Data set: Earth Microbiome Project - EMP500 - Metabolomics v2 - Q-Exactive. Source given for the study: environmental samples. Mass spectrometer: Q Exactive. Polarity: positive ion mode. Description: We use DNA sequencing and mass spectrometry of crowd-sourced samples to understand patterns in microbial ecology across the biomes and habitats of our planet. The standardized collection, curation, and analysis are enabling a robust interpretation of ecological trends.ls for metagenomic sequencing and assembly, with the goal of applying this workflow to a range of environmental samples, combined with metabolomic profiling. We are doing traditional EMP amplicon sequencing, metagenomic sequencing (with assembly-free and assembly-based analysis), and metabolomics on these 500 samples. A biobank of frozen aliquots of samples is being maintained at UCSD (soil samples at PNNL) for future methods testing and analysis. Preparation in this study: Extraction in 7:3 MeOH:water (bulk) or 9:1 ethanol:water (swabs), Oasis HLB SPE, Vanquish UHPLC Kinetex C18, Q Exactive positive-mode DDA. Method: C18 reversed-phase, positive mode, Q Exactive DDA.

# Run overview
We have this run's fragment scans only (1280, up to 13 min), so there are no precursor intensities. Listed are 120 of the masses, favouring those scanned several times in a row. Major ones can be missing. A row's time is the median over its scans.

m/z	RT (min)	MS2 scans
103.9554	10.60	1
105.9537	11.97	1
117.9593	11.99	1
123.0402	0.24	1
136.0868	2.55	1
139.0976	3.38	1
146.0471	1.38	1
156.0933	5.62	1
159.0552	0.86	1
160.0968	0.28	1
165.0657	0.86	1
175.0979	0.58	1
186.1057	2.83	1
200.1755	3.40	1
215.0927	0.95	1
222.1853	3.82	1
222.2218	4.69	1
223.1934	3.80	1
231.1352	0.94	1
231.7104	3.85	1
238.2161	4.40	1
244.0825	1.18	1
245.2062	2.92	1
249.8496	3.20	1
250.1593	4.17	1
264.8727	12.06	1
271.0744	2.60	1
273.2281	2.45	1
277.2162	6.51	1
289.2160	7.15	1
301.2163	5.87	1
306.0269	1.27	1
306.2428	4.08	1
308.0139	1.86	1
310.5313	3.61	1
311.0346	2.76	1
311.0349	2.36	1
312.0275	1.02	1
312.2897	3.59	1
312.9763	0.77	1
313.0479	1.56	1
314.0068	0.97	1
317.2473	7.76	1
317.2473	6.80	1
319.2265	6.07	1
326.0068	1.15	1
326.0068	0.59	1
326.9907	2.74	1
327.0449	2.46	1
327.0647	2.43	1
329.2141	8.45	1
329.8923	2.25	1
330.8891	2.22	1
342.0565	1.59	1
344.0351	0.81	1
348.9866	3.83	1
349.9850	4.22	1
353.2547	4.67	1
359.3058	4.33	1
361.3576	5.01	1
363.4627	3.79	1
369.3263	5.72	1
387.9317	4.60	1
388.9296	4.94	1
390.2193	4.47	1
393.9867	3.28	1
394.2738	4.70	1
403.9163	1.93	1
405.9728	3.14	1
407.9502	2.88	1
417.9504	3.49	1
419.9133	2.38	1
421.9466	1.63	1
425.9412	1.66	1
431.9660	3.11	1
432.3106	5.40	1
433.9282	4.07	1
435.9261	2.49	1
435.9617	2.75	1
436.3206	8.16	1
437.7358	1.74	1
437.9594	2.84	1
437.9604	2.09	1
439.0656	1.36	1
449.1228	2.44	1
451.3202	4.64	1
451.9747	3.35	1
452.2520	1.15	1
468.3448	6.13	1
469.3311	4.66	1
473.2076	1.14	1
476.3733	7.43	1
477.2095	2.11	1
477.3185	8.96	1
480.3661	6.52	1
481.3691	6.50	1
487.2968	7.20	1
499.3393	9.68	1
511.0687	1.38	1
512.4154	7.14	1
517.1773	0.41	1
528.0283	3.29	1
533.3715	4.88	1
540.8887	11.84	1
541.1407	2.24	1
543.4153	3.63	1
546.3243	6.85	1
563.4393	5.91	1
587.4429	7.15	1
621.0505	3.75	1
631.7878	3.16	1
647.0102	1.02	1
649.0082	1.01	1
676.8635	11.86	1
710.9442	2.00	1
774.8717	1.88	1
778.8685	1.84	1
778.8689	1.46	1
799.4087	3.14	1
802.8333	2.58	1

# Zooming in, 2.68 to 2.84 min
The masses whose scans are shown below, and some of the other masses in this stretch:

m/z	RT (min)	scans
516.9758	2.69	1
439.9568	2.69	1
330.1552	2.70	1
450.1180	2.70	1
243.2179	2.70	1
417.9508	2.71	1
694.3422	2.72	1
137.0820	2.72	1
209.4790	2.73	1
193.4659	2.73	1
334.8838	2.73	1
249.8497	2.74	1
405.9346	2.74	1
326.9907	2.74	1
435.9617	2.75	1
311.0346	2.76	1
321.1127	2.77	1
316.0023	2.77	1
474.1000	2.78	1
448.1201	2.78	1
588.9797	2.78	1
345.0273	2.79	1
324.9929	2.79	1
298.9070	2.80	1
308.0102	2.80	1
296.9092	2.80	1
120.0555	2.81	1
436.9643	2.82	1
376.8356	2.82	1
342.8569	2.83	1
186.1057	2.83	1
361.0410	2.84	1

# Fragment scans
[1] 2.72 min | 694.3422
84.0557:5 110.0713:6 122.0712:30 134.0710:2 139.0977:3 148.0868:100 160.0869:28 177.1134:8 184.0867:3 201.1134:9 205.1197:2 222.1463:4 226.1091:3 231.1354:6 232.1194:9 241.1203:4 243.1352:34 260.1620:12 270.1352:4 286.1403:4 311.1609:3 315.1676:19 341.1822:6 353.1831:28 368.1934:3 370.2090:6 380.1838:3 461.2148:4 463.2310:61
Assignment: Fragments with one fitting formula: 160.0869 C9H10N3+, 148.0868 C8H10N3+, 122.0712 C6H8N3+, 110.0713 C5H8N3+.

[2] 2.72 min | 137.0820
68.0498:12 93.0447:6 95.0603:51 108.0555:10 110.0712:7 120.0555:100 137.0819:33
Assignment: Fragment formulas: 120.0555 C6H6N3+, 95.0603 C5H7N2+, 68.0498 C4H6N+. The ion is C6H9N4+. Estimated probability 1.00.

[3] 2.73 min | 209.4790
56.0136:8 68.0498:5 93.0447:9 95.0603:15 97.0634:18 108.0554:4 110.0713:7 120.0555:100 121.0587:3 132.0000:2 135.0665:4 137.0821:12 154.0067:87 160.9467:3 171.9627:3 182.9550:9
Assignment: Unassigned.

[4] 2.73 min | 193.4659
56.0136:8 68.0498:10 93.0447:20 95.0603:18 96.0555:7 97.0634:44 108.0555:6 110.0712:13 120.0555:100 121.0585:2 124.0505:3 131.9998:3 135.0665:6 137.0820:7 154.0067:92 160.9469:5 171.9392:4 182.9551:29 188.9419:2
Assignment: No annotation.

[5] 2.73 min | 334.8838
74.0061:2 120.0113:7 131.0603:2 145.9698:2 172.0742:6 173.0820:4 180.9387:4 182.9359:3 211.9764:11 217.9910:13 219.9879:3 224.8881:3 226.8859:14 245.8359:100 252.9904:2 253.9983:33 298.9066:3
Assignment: Likely inorganic or metal-containing ion. Estimated probability 0.80.

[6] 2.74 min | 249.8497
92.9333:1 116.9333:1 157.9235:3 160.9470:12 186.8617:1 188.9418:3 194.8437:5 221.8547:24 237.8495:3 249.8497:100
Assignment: The ion is C5H2Br2NO+. Estimated probability 0.98.
Structure candidates for C5H3Br2NO2 [M+H-H2O]+, most likely first:
0.19 4,5-dibromo-1H-pyrrole-2-carboxylic acid, O=C(O)c1cc(Br)c(Br)[nH]1
0.81 none of these

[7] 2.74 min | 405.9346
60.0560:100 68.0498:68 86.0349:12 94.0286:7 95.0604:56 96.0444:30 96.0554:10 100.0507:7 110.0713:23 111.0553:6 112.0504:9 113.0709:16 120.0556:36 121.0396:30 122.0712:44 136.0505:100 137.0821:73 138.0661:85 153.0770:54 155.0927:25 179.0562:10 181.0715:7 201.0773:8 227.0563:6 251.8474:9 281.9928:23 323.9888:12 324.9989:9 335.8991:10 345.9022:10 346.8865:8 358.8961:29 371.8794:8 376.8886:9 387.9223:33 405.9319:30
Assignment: Fragments with one fitting formula: 153.0770 C6H9N4O+, 138.0661 C6H8N3O+, 137.0821 C6H9N4+, 95.0604 C5H7N2+, 68.0498 C4H6N+.

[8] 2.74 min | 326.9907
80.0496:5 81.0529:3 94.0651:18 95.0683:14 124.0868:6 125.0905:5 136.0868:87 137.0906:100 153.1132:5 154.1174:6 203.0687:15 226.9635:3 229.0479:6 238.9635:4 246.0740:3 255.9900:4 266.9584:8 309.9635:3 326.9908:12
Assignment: Fragments with one fitting formula: 124.0868 C6H10N3+, 94.0651 C6H8N+.

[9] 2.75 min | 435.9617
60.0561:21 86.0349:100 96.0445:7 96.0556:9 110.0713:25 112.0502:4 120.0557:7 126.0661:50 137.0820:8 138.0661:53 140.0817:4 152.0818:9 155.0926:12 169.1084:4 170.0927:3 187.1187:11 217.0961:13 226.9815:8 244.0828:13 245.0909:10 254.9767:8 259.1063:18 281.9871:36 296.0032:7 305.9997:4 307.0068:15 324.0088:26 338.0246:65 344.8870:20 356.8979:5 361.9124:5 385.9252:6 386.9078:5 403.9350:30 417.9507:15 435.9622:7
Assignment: Precursor loses H2O to 417.9507, CH4O to 403.9350. Ion formula probably C12H16Br2N5O3+. This ion alone may not settle the call. Estimated probability 0.74.

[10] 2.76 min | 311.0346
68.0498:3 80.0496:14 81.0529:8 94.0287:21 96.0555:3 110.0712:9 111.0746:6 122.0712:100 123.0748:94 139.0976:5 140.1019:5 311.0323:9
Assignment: Fragments with one fitting formula: 110.0712 C5H8N3+, 94.0287 C5H4NO+, 80.0496 C5H6N+.

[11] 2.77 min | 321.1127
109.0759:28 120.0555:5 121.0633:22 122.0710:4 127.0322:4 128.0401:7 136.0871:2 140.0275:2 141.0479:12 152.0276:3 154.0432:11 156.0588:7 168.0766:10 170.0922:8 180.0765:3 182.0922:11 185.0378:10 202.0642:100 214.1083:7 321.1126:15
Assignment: Fragments with one fitting formula: 168.0766 C7H10N3O2+, 120.0555 C6H6N3+, 109.0759 C6H9N2+. Tentative formulas, best first: C13H17N6O2S+, score 0.11.

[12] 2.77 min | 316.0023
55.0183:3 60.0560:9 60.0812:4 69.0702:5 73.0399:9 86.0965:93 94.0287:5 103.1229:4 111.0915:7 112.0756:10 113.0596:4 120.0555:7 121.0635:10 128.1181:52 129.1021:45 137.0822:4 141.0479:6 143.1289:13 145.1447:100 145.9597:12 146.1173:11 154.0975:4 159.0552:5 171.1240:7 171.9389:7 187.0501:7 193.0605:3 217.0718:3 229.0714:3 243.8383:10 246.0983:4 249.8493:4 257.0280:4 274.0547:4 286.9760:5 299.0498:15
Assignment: Fragments with one fitting formula: 112.0756 C6H10NO+, 111.0915 C6H11N2+, 86.0965 C5H12N+, 73.0399 C2H5N2O+, 69.0702 C5H9+. Possible markers: 86.0965 (leucine or isoleucine immonium).

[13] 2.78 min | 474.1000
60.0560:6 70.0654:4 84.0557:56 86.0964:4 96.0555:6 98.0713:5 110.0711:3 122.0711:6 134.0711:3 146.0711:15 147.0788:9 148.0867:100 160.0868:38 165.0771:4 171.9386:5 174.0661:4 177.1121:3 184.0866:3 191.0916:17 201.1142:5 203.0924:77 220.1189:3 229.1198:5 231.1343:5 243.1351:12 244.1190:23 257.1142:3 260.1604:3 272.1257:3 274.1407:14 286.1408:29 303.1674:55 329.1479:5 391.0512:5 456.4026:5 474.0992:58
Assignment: Fragments with one fitting formula: 160.0868 C9H10N3+, 148.0867 C8H10N3+, 146.0711 C8H8N3+, 96.0555 C4H6N3+, 84.0557 C3H6N3+.

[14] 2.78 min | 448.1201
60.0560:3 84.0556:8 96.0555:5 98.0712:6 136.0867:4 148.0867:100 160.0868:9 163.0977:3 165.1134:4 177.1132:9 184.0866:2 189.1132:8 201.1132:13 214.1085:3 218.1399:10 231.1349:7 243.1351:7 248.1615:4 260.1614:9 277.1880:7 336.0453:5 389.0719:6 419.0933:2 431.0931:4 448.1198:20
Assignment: C17H23BrN9O+; most likely C17H22BrN9O as [M+H]+. No structure assigned. Estimated probability 0.78.
Structure candidates for C17H22BrN9O [M+H]+, most likely first:
0.11 NCC1C(CNC(=O)c2cc(Br)c[nH]2)C(c2cnc(N)[nH]2)C1c1cnc(N)[nH]1 (in silico)
0.03 NCC1C(c2cnc(N)[nH]2)C(CNC(=O)c2cc(Br)c[nH]2)C1c1cnc(N)[nH]1 (in silico)
0.86 none of these

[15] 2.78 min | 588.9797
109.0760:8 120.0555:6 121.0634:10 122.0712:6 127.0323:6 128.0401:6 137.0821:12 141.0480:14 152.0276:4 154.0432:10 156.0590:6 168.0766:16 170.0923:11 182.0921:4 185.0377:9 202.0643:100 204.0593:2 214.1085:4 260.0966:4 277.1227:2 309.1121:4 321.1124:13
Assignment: Fragments with one fitting formula: 170.0923 C7H12N3O2+, 168.0766 C7H10N3O2+, 137.0821 C6H9N4+, 122.0712 C6H8N3+, 109.0760 C6H9N2+.

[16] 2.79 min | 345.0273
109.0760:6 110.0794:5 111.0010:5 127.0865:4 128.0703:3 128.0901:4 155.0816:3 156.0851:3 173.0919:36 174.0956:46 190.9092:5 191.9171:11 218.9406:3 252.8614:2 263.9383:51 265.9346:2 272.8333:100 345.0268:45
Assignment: Ion formula probably C12H15BrN3O4+. The selected precursor is its M+1 isotope peak.

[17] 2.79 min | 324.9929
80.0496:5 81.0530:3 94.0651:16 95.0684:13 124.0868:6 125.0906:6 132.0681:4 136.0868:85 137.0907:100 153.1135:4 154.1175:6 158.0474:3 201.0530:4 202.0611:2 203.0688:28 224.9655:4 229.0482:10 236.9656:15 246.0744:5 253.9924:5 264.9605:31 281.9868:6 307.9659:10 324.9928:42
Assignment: Ion formula probably C11H10BrN4O3+. This scan alone may not settle the call.

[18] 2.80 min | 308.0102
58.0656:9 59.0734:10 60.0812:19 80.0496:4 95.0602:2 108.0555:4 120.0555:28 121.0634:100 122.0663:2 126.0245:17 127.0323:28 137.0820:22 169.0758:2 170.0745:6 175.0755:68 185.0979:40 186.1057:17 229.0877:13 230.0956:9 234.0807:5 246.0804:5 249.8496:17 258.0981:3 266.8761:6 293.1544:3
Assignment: Fragments with one fitting formula: 60.0812 C3H10N+, 58.0656 C3H8N+.

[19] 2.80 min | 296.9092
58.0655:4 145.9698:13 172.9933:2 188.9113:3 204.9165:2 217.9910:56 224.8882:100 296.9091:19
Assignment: Likely inorganic or metal-containing ion. Estimated probability 0.80.

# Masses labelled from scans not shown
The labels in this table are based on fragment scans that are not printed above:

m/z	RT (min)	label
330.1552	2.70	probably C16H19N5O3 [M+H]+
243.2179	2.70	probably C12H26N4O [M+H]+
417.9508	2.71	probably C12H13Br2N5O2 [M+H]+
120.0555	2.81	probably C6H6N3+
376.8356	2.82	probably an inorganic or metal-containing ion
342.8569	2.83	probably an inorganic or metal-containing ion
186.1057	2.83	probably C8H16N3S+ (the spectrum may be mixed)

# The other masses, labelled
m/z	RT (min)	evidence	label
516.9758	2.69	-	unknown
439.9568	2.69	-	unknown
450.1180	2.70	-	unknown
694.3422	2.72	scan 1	unknown
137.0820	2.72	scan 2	C6H9N4+
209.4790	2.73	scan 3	unknown
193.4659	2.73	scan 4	unknown
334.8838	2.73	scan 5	probably an inorganic or metal-containing ion
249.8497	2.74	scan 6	C5H2Br2NO+
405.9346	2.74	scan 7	unknown
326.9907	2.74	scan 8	unknown
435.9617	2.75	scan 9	tentatively C12H16Br2N5O3+
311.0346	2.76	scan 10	unknown
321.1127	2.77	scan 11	unknown
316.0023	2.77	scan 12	unknown
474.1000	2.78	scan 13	unknown
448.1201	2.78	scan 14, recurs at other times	probably C17H22BrN9O [M+H]+ (perhaps background, or a peak's tail)
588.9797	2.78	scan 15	unknown
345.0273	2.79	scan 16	perhaps an isotope peak of C12H15BrN3O4+
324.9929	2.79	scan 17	tentatively C11H10BrN4O3+
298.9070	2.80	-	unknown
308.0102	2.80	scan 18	unknown
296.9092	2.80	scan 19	probably an inorganic or metal-containing ion
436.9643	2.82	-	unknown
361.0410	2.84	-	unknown